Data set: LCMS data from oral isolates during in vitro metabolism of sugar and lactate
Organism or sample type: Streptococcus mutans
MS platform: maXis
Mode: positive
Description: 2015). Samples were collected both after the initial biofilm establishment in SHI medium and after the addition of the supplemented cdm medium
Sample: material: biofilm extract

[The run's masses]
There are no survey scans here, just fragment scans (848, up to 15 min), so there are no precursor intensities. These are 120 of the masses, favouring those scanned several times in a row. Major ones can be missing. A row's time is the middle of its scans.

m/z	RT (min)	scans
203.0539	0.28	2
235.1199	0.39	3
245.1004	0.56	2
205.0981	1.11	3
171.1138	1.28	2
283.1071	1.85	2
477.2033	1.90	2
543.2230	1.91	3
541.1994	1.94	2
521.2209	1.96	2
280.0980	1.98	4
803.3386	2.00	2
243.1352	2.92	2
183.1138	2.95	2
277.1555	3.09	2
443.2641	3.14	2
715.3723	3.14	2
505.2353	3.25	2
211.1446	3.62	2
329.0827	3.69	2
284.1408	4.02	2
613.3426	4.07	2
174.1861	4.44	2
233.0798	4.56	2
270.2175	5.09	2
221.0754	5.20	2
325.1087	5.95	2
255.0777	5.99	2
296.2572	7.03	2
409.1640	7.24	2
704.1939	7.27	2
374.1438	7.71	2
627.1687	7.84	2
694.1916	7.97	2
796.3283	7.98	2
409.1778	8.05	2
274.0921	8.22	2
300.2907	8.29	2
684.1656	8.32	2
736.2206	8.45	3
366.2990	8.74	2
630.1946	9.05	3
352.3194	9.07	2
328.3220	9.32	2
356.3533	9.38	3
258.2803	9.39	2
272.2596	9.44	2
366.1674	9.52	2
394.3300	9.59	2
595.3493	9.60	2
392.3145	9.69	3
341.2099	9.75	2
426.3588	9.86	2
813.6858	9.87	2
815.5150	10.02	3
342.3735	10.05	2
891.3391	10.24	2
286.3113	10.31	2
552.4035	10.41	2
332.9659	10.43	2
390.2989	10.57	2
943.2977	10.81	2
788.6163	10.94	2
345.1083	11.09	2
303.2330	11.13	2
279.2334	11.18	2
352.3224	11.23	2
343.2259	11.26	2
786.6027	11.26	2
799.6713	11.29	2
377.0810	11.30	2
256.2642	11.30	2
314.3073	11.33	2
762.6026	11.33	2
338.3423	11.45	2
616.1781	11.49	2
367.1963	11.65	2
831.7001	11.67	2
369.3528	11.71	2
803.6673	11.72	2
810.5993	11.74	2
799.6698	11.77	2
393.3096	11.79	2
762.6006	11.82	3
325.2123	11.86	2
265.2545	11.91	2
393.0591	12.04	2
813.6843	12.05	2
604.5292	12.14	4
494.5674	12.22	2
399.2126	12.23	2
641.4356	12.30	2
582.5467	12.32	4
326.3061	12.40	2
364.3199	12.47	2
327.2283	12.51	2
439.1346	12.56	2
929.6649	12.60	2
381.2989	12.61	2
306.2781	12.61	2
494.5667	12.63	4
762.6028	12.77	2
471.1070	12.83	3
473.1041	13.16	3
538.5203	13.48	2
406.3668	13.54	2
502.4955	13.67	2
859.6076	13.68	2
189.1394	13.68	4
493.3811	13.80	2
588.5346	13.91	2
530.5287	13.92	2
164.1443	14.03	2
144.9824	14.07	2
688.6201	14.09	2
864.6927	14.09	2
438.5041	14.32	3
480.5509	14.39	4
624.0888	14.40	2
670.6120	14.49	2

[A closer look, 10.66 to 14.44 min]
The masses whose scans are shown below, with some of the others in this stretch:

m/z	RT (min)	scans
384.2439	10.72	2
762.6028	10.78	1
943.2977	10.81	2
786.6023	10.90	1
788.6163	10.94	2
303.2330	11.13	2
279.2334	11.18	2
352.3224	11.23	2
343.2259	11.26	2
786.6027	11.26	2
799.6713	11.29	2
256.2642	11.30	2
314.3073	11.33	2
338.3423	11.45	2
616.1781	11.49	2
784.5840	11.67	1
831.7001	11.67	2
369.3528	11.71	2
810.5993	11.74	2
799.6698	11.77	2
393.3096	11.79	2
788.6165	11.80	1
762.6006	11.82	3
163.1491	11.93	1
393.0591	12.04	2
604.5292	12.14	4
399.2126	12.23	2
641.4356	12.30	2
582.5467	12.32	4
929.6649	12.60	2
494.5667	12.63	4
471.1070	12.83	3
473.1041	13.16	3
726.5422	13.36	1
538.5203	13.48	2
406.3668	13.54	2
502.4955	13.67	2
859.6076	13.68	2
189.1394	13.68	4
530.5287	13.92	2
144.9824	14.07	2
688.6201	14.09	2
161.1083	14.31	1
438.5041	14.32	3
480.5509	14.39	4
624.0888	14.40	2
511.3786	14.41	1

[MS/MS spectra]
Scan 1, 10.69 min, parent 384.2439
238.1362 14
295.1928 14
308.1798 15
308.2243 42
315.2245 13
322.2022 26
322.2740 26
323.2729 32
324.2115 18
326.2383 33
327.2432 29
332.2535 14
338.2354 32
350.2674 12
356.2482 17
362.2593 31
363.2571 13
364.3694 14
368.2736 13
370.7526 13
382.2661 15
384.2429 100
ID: Neutral losses: CO to 356.2482, CH2O2 to 338.2354.

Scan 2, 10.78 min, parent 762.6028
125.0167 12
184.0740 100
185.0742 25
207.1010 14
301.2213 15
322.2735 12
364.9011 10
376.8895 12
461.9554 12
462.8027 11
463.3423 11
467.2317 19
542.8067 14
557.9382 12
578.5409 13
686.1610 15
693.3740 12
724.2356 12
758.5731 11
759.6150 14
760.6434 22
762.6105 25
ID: [M+H]+ of PC 34:0, C42H84NO8P (rule-based lipid annotation).
Annotated peaks:
207.1010: C12H15O3+
322.2735: C20H36NO2+

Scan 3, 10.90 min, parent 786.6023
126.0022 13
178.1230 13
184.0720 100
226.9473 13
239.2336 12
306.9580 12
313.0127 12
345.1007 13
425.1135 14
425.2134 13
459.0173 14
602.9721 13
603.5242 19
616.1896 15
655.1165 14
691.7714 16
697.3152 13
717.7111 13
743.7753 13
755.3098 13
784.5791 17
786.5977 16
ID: phosphatidylcholine; PC 36:2; C44H84NO8P; [M+H]+.
Annotated peaks:
178.1230: C11H16NO+
184.0720: C5H15NO4P+
239.2336: C16H31O+
786.5977: precursor

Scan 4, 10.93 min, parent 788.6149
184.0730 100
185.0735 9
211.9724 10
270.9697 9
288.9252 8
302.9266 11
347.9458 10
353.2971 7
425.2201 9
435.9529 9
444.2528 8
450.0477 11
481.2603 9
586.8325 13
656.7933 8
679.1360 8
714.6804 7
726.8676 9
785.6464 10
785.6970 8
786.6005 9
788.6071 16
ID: [M+H]+ of PC 36:1, C44H86NO8P (rule-based lipid annotation).
Annotated peaks:
184.0730: C5H15NO4P+
788.6071: precursor

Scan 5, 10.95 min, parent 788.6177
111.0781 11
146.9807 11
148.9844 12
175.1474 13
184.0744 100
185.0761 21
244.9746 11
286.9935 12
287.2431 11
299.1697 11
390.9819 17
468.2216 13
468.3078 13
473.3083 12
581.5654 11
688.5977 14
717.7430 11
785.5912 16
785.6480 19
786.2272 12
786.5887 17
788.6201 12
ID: Likely formula C44H86NO8P ([M+H]+, ion C44H87NO8P+).

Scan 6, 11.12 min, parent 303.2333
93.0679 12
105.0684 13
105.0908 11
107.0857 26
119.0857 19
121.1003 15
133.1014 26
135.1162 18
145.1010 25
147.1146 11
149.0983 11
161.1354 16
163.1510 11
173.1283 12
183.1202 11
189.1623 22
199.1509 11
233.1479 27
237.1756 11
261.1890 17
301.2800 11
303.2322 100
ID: Ion formula C20H31O2+; adduct and structure open. Estimated probability 0.99.
Annotated peaks:
93.0679: C7H9+
105.0684: C8H9+ loss of C12H22O2
105.0908: C5H13O2+ loss of C15H18
107.0857: C8H11+ loss of C12H20O2
119.0857: C9H11+ loss of C11H20O2
121.1003: C9H13+ loss of C11H18O2
133.1014: C10H13+ loss of C10H18O2
135.1162: C10H15+ loss of C10H16O2
145.1010: C11H13+ loss of C9H18O2
189.1623: C14H21+ loss of C6H10O2
303.2322: precursor

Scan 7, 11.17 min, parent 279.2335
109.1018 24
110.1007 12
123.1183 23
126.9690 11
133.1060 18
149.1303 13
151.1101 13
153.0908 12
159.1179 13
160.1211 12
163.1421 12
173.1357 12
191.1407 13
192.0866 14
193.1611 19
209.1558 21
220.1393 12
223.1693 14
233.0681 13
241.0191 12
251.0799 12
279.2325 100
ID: Best ion formula, uncertain: C18H31O2+. Much of the strong signal is not assigned to this ion.

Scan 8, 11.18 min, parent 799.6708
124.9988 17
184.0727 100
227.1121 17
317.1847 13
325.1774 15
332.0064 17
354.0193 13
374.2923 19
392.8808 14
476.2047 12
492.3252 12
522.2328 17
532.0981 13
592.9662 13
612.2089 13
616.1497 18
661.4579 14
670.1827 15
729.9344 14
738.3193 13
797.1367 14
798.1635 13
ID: Fragments are those of a sphingomyelin. Mass fits SM 41:2;O2, C46H91N2O6P, as [M+H]+. Only the total of carbons and double bonds is known.
Annotated peaks:
184.0727: C5H15NO4P+

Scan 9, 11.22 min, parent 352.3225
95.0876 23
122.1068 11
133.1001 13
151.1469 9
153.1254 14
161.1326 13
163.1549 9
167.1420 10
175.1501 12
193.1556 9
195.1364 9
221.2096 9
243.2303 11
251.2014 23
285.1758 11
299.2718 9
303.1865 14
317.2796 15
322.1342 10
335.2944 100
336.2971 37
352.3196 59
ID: Best ion formula, uncertain: C22H42NO2+. Estimated probability 0.90.
Annotated peaks:
133.1001: C10H13+
151.1469: C11H19+
153.1254: C10H17O+ loss of C12H25NO
161.1326: C12H17+
167.1420: C11H19O+ loss of C11H23NO
195.1364: C12H19O2+ loss of C10H23N
243.2303: C15H31O2+ loss of C7H11N
251.2014: C16H27O2+ loss of C6H15N
299.2718: C22H35+ loss of 2 H2O + NH3
317.2796: C22H37O+ loss of H2O + NH3
335.2944: C22H39O2+ loss of NH3
352.3196: precursor

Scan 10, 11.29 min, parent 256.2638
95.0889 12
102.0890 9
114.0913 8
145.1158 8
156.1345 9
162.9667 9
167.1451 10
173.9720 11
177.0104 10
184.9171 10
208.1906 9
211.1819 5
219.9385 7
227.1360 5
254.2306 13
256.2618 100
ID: Best ion formula, uncertain: C16H34NO+. This scan alone may not settle the call.

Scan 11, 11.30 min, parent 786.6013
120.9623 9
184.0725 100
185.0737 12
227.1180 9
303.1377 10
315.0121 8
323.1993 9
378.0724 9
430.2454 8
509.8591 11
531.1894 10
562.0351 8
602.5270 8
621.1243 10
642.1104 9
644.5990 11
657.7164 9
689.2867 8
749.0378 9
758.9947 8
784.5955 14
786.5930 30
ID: Best ion formula, uncertain: C44H85NO8P+. Estimated probability 0.74.
Annotated peaks:
184.0725: C5H15NO4P+
644.5990: C42H78NO3+ loss of C2H7O5P
786.5930: precursor

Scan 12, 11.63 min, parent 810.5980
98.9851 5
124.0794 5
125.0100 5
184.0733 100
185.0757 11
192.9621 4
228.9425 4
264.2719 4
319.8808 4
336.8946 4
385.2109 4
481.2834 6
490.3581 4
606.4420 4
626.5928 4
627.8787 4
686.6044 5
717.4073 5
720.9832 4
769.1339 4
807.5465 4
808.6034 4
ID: Probably PC 38:4, C46H84NO8P, as [M+H]+. Estimated probability 0.74.
Annotated peaks:
98.9851: H4O4P+

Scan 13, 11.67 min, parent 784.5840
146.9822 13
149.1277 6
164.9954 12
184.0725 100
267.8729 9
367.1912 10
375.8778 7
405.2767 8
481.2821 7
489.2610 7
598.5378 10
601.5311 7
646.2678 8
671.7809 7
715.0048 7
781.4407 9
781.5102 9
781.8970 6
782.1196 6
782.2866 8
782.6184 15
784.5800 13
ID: Probably PC 36:3, C44H82NO8P, as [M+H]+. Estimated probability 0.74.
Annotated peaks:
146.9822: C4H4O4P+
164.9954: C4H6O5P+
184.0725: C5H15NO4P+
489.2610: C24H42O8P+
784.5800: precursor

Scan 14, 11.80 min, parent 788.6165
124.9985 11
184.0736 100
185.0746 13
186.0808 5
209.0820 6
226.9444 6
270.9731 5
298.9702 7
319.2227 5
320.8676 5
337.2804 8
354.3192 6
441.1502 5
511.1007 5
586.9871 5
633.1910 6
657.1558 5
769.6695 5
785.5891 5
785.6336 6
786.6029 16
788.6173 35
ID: [M+H]+ of PC 36:1, C44H86NO8P (rule-based lipid annotation).
Annotated peaks:
124.9985: C2H6O4P+
209.0820: C11H13O4+
319.2227: C20H31O3+
788.6173: precursor

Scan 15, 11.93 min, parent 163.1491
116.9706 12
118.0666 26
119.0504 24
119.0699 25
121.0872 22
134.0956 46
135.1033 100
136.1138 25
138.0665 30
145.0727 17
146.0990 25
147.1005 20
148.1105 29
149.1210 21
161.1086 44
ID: Best ion formula, uncertain: C12H19+. May be an in-source fragment. Much of the strong signal is not assigned to this ion.

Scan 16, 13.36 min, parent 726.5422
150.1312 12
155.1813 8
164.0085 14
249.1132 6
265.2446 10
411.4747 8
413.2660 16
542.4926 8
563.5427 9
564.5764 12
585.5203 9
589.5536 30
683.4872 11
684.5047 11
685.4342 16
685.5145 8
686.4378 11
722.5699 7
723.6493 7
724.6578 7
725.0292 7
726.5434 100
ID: Best ion formula, uncertain: C39H78NNaO7P+. This ion alone may not settle the call. Estimated probability 0.67.
Annotated peaks:
249.1132: C14H17O4+
413.2660: C19H42O7P+
585.5203: C37H70NaO3+ loss of C2H8NO4P
589.5536: C37H74NaO3+ loss of C2H4NO4P
726.5434: precursor

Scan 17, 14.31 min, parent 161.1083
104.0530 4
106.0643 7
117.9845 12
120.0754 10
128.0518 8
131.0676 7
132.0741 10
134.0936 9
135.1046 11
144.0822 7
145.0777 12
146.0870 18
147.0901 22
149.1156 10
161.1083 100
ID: Ion formula C10H13N2+; adduct and structure open. This scan alone may not settle the call.

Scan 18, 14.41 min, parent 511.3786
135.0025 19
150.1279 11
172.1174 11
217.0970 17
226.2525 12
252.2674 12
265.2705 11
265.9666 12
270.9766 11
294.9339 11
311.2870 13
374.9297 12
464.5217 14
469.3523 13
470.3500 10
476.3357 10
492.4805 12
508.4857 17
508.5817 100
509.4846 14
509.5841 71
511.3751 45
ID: Neutral losses: H2O + NH3 to 476.3357. By mass alone: 150.1279 C10H16N+.

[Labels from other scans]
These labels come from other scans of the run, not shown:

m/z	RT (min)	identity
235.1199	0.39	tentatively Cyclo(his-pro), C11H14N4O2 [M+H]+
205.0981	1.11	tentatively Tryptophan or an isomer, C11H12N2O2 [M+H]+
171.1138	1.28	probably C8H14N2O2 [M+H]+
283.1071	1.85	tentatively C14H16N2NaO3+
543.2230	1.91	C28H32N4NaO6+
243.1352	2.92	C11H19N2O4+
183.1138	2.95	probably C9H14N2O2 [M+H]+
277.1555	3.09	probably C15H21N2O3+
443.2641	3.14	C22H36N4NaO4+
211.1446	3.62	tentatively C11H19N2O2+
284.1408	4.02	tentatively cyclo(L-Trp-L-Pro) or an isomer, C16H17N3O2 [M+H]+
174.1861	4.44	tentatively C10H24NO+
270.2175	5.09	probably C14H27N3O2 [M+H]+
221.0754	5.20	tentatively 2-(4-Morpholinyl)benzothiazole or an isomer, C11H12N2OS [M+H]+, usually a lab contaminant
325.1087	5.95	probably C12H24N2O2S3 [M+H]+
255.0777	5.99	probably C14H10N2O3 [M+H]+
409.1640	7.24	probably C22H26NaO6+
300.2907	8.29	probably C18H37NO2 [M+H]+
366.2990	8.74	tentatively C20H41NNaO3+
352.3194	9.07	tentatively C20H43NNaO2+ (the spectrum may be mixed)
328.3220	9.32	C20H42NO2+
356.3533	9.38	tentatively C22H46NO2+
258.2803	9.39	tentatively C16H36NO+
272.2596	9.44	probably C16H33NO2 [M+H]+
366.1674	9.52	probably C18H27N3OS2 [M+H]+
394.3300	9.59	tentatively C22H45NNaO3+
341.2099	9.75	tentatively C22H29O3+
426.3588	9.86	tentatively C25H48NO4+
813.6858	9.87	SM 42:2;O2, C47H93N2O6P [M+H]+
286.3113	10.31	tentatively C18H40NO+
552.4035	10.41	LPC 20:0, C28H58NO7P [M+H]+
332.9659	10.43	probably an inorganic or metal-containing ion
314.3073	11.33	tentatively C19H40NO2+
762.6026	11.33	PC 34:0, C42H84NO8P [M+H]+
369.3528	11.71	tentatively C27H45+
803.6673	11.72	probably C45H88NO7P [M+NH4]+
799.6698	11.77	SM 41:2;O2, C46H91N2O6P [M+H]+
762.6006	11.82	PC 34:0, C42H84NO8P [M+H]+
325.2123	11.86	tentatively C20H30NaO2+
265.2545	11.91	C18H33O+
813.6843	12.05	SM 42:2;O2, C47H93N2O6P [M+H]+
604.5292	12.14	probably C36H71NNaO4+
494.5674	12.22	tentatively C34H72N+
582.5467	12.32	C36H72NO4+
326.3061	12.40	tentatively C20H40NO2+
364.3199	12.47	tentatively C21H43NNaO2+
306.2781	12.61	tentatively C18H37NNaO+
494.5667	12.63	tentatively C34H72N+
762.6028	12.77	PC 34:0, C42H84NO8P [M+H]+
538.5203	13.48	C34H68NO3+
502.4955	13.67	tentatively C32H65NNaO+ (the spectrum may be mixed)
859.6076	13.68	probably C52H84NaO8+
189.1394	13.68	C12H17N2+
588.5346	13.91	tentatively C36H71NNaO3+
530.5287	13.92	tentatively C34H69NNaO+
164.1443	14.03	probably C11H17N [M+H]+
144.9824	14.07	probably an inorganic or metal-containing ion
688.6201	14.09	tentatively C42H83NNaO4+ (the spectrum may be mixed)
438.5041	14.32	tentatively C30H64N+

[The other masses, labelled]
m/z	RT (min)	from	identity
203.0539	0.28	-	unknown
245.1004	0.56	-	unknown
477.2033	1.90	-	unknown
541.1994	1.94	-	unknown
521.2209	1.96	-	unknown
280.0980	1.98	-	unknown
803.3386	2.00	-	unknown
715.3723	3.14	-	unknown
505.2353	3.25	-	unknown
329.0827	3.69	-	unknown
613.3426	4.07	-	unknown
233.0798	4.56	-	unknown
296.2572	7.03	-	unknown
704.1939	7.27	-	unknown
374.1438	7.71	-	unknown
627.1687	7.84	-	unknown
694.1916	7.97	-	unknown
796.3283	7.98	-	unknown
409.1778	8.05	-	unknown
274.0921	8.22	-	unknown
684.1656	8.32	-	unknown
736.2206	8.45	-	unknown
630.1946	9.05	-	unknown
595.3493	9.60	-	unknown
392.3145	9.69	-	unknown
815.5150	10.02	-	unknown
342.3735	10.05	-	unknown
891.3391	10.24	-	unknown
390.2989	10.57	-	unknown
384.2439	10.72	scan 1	unknown
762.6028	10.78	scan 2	PC 34:0, C42H84NO8P [M+H]+
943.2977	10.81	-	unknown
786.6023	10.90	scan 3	PC 36:2, C44H84NO8P [M+H]+
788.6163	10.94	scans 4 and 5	PC 36:1, C44H86NO8P [M+H]+
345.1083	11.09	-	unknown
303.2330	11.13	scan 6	C20H31O2+
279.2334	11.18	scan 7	tentatively C18H31O2+ (the spectrum may be mixed)
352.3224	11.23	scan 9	tentatively C22H42NO2+
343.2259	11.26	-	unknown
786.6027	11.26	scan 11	tentatively C44H85NO8P+
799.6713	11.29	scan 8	SM 41:2;O2, C46H91N2O6P [M+H]+
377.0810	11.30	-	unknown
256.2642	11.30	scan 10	tentatively C16H34NO+
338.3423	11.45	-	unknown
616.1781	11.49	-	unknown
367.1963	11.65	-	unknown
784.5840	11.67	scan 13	likely PC 36:3, C44H82NO8P [M+H]+
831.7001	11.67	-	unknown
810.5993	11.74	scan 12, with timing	likely PC 38:4, C46H84NO8P [M+H]+, though it may just be [M+Na]+ of the molecule that gives 788.6165 (PC 36:1)
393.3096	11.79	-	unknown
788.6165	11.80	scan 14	PC 36:1, C44H86NO8P [M+H]+
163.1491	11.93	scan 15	tentatively C12H19+ (the spectrum may be mixed)
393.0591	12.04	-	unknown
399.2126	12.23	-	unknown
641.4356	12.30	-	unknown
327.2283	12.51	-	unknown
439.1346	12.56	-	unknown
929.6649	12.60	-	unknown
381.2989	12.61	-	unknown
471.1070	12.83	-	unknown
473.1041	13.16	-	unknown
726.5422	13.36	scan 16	tentatively C39H78NNaO7P+
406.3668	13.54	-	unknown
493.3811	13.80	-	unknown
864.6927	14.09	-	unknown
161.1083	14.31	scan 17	probably C10H13N2+
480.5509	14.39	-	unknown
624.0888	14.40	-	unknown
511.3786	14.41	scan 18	unknown
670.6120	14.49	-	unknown